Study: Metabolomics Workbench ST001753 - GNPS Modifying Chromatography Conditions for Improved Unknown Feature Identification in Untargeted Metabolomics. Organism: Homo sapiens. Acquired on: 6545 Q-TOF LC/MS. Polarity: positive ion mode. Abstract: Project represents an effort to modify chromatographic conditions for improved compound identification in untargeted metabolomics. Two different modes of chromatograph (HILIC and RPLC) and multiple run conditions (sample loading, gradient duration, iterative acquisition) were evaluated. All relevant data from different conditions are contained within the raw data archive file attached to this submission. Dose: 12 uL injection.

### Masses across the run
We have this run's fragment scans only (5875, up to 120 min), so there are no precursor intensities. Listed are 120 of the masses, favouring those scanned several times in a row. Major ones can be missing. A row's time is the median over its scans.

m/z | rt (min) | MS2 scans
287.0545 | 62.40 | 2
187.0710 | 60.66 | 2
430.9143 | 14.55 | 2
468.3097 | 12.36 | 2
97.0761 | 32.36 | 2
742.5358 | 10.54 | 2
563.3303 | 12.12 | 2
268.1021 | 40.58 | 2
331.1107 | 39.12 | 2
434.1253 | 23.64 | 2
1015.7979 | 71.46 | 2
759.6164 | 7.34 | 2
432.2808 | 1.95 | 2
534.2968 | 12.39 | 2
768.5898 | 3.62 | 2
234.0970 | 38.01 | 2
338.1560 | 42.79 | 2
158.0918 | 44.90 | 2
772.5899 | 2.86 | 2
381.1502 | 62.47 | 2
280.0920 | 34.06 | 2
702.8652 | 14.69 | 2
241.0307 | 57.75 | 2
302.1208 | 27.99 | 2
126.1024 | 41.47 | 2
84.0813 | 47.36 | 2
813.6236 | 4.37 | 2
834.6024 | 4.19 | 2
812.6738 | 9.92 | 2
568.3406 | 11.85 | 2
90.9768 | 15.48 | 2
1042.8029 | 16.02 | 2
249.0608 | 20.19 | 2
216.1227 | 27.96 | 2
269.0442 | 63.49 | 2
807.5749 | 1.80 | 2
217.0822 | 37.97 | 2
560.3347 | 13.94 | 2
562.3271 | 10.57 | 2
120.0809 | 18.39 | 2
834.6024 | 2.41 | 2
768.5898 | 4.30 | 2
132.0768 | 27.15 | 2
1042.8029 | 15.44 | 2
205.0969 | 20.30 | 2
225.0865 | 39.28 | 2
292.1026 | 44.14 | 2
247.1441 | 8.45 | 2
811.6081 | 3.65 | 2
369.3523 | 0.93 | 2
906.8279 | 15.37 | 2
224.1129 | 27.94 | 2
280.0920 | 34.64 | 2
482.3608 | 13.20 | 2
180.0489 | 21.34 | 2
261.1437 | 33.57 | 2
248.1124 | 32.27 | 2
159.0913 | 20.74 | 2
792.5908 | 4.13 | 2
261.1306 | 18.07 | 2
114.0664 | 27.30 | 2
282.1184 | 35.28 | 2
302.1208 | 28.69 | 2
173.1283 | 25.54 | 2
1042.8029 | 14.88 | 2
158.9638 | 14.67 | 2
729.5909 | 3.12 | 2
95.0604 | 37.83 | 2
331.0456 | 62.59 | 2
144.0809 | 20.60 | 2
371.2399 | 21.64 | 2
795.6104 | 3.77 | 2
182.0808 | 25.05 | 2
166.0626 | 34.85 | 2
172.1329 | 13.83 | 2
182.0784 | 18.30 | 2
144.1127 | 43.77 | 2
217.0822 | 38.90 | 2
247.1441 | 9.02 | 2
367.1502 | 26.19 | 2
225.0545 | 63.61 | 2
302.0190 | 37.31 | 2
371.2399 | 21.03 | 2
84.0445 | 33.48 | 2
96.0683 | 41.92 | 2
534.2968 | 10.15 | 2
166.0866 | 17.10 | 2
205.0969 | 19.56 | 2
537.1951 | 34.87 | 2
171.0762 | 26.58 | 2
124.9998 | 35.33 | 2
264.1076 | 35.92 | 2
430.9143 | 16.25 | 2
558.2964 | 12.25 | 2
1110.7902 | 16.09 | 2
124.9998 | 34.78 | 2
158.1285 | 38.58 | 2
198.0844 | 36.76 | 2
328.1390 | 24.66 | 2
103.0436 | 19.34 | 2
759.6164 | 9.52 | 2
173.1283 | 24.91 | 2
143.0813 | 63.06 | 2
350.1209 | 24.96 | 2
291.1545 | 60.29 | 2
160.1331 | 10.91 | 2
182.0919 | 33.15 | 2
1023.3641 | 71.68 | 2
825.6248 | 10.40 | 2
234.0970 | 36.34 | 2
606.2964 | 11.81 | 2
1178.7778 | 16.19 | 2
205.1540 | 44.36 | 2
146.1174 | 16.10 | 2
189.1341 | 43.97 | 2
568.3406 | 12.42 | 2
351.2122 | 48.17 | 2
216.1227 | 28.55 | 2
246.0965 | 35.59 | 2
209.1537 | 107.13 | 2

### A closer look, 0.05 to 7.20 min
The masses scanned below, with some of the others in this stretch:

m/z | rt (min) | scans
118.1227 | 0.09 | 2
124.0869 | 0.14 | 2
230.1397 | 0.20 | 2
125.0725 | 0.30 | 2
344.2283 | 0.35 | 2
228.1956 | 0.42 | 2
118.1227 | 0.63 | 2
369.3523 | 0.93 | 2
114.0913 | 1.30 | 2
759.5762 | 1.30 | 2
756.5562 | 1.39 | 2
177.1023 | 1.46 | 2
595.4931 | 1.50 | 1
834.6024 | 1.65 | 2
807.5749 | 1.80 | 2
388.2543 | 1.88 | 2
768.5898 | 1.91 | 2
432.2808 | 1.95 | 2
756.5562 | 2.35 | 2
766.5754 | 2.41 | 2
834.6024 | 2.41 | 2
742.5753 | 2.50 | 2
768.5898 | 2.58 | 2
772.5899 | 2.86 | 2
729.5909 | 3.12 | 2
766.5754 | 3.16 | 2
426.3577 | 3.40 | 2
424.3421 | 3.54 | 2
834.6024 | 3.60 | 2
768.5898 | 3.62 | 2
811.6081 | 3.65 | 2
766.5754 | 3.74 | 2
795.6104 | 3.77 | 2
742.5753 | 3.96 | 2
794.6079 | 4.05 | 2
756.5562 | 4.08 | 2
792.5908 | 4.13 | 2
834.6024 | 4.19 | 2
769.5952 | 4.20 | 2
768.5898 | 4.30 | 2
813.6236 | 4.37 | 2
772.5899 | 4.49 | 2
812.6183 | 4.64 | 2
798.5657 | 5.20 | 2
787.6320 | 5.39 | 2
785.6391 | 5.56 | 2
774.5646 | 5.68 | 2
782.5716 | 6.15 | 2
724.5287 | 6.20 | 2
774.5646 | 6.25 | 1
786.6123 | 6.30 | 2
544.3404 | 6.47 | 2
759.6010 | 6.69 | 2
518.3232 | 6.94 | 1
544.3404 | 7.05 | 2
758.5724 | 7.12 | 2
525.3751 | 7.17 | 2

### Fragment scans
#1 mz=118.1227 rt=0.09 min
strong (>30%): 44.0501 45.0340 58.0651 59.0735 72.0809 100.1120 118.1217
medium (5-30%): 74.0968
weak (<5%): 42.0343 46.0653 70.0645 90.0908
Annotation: [M+H]+ of N,N-Diethylethanolamine (C6H15NO); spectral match. CCN(CC)CCO. Compound class: Organic nitrogen compounds > Organonitrogen compounds.
Assigned peaks:
  44.0501 = C2H6N+
  45.0340 = C2H5O+
  46.0653 = C2H8N+
  58.0651 = C3H8N+
  70.0645 = C4H8N+
  72.0809 = C4H10N+
  74.0968 = C4H12N+
  100.1120 = C6H14N+
  118.1217 = C6H16NO+ precursor

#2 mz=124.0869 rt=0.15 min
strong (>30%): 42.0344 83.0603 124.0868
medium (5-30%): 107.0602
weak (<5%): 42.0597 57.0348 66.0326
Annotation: Ion formula C6H10N3+; adduct and structure open. May be an in-source fragment. Estimated probability 1.00.
Assigned peaks:
  42.0344 = C2H4N+
  83.0603 = C4H7N2+
  107.0602 = C6H7N2+
  124.0868 = C6H10N3+ precursor

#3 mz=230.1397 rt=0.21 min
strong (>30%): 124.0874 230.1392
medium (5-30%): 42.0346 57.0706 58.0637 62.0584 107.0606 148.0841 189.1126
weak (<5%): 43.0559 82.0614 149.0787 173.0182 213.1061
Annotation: Ion formula C12H16N5+; adduct and structure open. Estimated probability 0.94. Class: Diazines.
Assigned peaks:
  42.0346 = C2H4N+
  57.0706 = C4H9+
  107.0606 = C6H7N2+
  124.0874 = C6H10N3+
  189.1126 = C10H13N4+
  230.1392 = C12H16N5+ precursor

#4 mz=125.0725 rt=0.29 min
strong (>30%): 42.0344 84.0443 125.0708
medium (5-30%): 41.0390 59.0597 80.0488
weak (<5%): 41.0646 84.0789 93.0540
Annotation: Ion formula C6H9N2O+; adduct and structure open. Estimated probability 0.91.
Assigned peaks:
  41.0390 = C3H5+
  42.0344 = C2H4N+
  59.0597 = C2H7N2+
  80.0488 = C5H6N+
  84.0443 = C4H6NO+
  125.0708 = C6H9N2O+ precursor

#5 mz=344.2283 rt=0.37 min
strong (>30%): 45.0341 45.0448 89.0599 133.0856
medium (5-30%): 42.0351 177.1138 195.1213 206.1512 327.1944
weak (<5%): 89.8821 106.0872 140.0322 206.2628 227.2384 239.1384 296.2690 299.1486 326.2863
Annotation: [M+NH4]+ of C14H30O8: heptaethylene glycol, OCCOCCOCCOCCOCCOCCOCCO. Estimated probability 0.96. Class: Organooxygen compounds.
Assigned peaks:
  45.0341 = C2H5O+
  89.0599 = C4H9O2+ (*CCOCCO)
  133.0856 = C6H13O3+ (*CCOCCOCCO)
Chance of each structure for C14H30O8 [M+NH4]+:
  heptaethylene glycol, OCCOCCOCCOCCOCCOCCOCCO (0.96)
  something else (0.04)

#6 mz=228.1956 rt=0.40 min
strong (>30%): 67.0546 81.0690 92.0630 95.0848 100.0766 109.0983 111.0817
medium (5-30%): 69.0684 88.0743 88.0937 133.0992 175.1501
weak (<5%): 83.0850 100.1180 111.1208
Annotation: Ion formula C13H26NO2+; adduct and structure open. Estimated probability 0.98.
Assigned peaks:
  67.0546 = C5H7+
  81.0690 = C6H9+
  83.0850 = C6H11+
  95.0848 = C7H11+
  100.0766 = C5H10NO+

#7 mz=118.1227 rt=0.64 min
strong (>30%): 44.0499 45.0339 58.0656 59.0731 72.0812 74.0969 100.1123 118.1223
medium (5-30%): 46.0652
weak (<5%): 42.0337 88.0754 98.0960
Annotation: C6H15NO, seen as [M+H]+. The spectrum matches N,N-Diethylethanolamine, CCN(CC)CCO (MSI level 2). (Organic nitrogen compounds / Organonitrogen compounds).
Assigned peaks:
  44.0499 = C2H6N+
  45.0339 = C2H5O+
  46.0652 = C2H8N+
  58.0656 = C3H8N+
  72.0812 = C4H10N+
  74.0969 = C4H12N+
  100.1123 = C6H14N+
  118.1223 = C6H16NO+ precursor

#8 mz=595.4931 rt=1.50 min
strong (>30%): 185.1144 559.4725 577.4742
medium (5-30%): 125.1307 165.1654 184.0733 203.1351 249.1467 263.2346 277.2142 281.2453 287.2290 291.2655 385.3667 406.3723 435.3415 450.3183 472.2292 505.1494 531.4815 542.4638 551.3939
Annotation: Tentative composition C36H67O6+.

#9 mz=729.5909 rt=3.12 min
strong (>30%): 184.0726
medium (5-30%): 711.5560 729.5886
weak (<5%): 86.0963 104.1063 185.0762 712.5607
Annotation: Lipid: SM 36:2;O2 (C41H81N2O6P, [M+H]+).
Assigned peaks:
  184.0726 = C5H15NO4P+
  729.5886 = C41H82N2O6P+ precursor

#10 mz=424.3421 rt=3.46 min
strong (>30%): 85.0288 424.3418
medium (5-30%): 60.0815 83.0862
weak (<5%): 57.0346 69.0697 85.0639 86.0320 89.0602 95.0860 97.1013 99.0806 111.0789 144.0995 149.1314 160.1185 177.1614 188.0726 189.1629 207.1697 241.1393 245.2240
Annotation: [M+H]+ of CAR 18:2, C25H45NO4 (rule-based lipid annotation).
Assigned peaks:
  60.0815 = C3H10N+
  69.0697 = C5H9+
  83.0862 = C6H11+
  85.0288 = C4H5O2+
  95.0860 = C7H11+
  97.1013 = C7H13+
  424.3418 = C25H46NO4+ precursor

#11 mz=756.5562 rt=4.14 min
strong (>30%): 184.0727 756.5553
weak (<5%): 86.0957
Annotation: Likely formula C42H78NO8P ([M+H]+, ion C42H79NO8P+). Estimated probability 0.88. Class: Glycerophospholipids.
Assigned peaks:
  184.0727 = C5H15NO4P+
  756.5553 = C42H79NO8P+ precursor

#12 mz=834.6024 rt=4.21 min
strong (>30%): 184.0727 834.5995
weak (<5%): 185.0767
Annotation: Lipid PC 40:6 (C48H84NO8P, [M+H]+); chains and positions are not fixed. Estimated probability 0.98.
Assigned peaks:
  184.0727 = C5H15NO4P+
  834.5995 = C48H85NO8P+ precursor

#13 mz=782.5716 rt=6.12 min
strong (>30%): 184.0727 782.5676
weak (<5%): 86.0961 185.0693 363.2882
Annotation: Likely formula C44H80NO8P ([M+H]+, ion C44H81NO8P+). Estimated probability 0.92. Class: Glycerophospholipids.
Assigned peaks:
  184.0727 = C5H15NO4P+
  782.5676 = C44H81NO8P+ precursor

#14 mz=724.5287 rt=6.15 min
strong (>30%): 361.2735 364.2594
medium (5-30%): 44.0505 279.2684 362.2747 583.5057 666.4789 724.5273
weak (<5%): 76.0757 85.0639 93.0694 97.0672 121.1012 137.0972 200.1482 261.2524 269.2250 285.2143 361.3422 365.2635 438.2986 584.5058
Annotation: Likely formula C41H74NO7P ([M+H]+, ion C41H75NO7P+). Estimated probability 0.94. Class: Glycerophospholipids.
Assigned peaks:
  76.0757 = C3H10NO+
  269.2250 = C20H29+
  279.2684 = C19H35O+
  361.2735 = C23H37O3+
  364.2594 = C18H39NO4P+
  583.5057 = C39H67O3+
  724.5273 = C41H75NO7P+ precursor

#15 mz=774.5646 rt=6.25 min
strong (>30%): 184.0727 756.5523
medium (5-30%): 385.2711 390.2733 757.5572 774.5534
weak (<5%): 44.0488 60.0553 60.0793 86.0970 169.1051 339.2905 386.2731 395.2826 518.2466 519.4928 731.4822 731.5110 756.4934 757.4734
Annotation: Likely formula C42H80NO9P ([M+H]+, ion C42H81NO9P+). Estimated probability 0.78. Class: Glycerophospholipids.
Assigned peaks:
  184.0727 = C5H15NO4P+
  385.2711 = C18H42O6P+
  756.5523 = C42H79NO8P+

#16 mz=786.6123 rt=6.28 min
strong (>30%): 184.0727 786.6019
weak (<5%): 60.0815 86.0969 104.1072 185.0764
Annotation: Probably SM 38:4;O3, C43H81N2O7P, as [M+NH4]+. Estimated probability 0.72.
Assigned peaks:
  184.0727 = C5H15NO4P+
  786.6019 = C43H85N3O7P+ precursor

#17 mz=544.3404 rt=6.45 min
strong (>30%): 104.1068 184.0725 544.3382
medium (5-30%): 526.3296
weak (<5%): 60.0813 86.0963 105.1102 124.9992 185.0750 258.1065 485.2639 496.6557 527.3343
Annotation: A weak lead: LPC 20:4, C28H50NO7P, [M+H]+. Estimated probability 0.61.
Assigned peaks:
  86.0963 = C5H12N+
  104.1068 = C5H14NO+
  184.0725 = C5H15NO4P+
  526.3296 = C28H49NO6P+
  544.3382 = C28H51NO7P+ precursor

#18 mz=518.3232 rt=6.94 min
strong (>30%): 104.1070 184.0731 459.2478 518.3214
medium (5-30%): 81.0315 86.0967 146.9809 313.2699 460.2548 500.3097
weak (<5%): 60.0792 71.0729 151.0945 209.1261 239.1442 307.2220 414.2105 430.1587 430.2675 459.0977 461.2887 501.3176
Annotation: A weak lead: LPC 16:0, C24H50NO7P, [M+Na]+. Estimated probability 0.52.
Assigned peaks:
  81.0315 = C3H6NaO+
  86.0967 = C5H12N+
  104.1070 = C5H14NO+
  146.9809 = C2H5NaO4P+
  459.2478 = C21H41NaO7P+
  500.3097 = C24H48NNaO6P+
  518.3214 = C24H50NNaO7P+ precursor

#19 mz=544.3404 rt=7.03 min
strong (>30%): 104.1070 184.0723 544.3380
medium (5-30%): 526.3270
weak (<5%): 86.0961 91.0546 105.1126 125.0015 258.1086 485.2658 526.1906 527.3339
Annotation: A weak lead: LPC 20:4, C28H50NO7P, [M+H]+. Estimated probability 0.61.
Assigned peaks:
  86.0961 = C5H12N+
  104.1070 = C5H14NO+
  184.0723 = C5H15NO4P+
  526.3270 = C28H49NO6P+
  544.3380 = C28H51NO7P+ precursor

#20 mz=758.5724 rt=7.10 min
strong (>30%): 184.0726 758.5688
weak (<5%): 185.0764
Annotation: Likely formula C42H80NO8P ([M+H]+, ion C42H81NO8P+). Estimated probability 0.89. Class: Glycerophospholipids.
Assigned peaks:
  184.0726 = C5H15NO4P+
  758.5688 = C42H81NO8P+ precursor

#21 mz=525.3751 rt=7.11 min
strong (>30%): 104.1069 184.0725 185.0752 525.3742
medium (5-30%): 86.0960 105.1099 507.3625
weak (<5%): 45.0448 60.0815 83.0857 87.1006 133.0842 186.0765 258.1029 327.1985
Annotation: Ion formula C26H55NO7P+; adduct and structure open. Estimated probability 0.98. Class: Glycerophospholipids. The selected precursor is its M+1 isotope peak.

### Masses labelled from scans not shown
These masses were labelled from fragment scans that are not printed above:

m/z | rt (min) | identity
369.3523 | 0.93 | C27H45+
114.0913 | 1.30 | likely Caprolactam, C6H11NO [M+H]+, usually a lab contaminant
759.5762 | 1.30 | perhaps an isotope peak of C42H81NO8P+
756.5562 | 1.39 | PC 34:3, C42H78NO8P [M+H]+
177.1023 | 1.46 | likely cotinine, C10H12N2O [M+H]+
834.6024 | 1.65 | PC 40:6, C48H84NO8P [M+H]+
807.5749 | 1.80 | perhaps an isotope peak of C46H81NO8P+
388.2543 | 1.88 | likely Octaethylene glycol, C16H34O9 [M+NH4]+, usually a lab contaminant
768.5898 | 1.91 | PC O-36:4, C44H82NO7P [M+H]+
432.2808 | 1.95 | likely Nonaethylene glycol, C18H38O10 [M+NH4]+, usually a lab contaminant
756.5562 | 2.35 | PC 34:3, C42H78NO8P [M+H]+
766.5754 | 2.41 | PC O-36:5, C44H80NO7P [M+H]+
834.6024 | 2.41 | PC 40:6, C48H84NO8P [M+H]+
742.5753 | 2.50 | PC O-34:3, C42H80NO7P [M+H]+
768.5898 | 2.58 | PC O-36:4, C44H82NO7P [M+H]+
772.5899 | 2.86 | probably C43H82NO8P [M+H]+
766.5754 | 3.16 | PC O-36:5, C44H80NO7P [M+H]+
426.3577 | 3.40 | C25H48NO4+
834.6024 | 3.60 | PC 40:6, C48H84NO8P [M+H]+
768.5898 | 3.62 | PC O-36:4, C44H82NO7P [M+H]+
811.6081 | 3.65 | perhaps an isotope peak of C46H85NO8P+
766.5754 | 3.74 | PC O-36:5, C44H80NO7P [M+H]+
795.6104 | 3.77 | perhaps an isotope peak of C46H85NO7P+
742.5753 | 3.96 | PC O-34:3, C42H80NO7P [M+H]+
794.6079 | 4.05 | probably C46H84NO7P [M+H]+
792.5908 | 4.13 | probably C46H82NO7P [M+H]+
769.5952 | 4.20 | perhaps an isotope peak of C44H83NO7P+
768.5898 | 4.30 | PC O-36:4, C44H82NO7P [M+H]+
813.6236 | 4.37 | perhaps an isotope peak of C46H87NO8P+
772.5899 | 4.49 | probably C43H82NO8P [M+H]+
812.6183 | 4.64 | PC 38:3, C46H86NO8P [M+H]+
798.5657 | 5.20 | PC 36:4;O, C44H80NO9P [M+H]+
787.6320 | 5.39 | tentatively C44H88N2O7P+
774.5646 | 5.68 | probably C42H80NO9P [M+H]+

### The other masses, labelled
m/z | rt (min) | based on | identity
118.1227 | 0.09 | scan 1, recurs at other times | putatively N,N-Diethylethanolamine, C6H15NO [M+H]+, usually a lab contaminant (perhaps background, or a peak's tail)
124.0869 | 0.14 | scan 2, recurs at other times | C6H10N3+ (perhaps background, or a peak's tail)
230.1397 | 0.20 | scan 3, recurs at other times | C12H16N5+ (perhaps background, or a peak's tail)
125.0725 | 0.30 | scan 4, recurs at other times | C6H9N2O+ (perhaps background, or a peak's tail)
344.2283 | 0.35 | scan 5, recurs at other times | heptaethylene glycol, C14H30O8 [M+NH4]+, usually a lab contaminant (perhaps background, or a peak's tail)
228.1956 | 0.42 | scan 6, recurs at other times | C13H26NO2+ (perhaps background, or a peak's tail)
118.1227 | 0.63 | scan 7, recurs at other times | putatively N,N-Diethylethanolamine, C6H15NO [M+H]+, usually a lab contaminant (perhaps background, or a peak's tail)
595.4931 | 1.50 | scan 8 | tentatively C36H67O6+
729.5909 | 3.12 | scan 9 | SM 36:2;O2, C41H81N2O6P [M+H]+
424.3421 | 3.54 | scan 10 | CAR 18:2, C25H45NO4 [M+H]+
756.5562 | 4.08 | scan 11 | probably C42H78NO8P [M+H]+
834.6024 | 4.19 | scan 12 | PC 40:6, C48H84NO8P [M+H]+
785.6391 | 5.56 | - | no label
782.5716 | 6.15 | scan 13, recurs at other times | probably C44H80NO8P [M+H]+ (perhaps background, or a peak's tail)
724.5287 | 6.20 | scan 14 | probably C41H74NO7P [M+H]+
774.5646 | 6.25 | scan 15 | probably C42H80NO9P [M+H]+
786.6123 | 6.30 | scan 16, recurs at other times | likely SM 38:4;O3, C43H81N2O7P [M+NH4]+ (perhaps background, or a peak's tail)
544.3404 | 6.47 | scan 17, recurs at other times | tentatively LPC 20:4, C28H50NO7P [M+H]+ (perhaps background, or a peak's tail)
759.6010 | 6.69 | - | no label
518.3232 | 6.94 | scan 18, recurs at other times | tentatively LPC 16:0, C24H50NO7P [M+Na]+ (perhaps background, or a peak's tail)
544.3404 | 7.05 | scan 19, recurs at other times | tentatively LPC 20:4, C28H50NO7P [M+H]+ (perhaps background, or a peak's tail)
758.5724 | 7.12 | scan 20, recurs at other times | probably C42H80NO8P [M+H]+ (perhaps background, or a peak's tail)
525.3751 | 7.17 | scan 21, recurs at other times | perhaps an isotope peak of C26H55NO7P+ (perhaps background, or a peak's tail)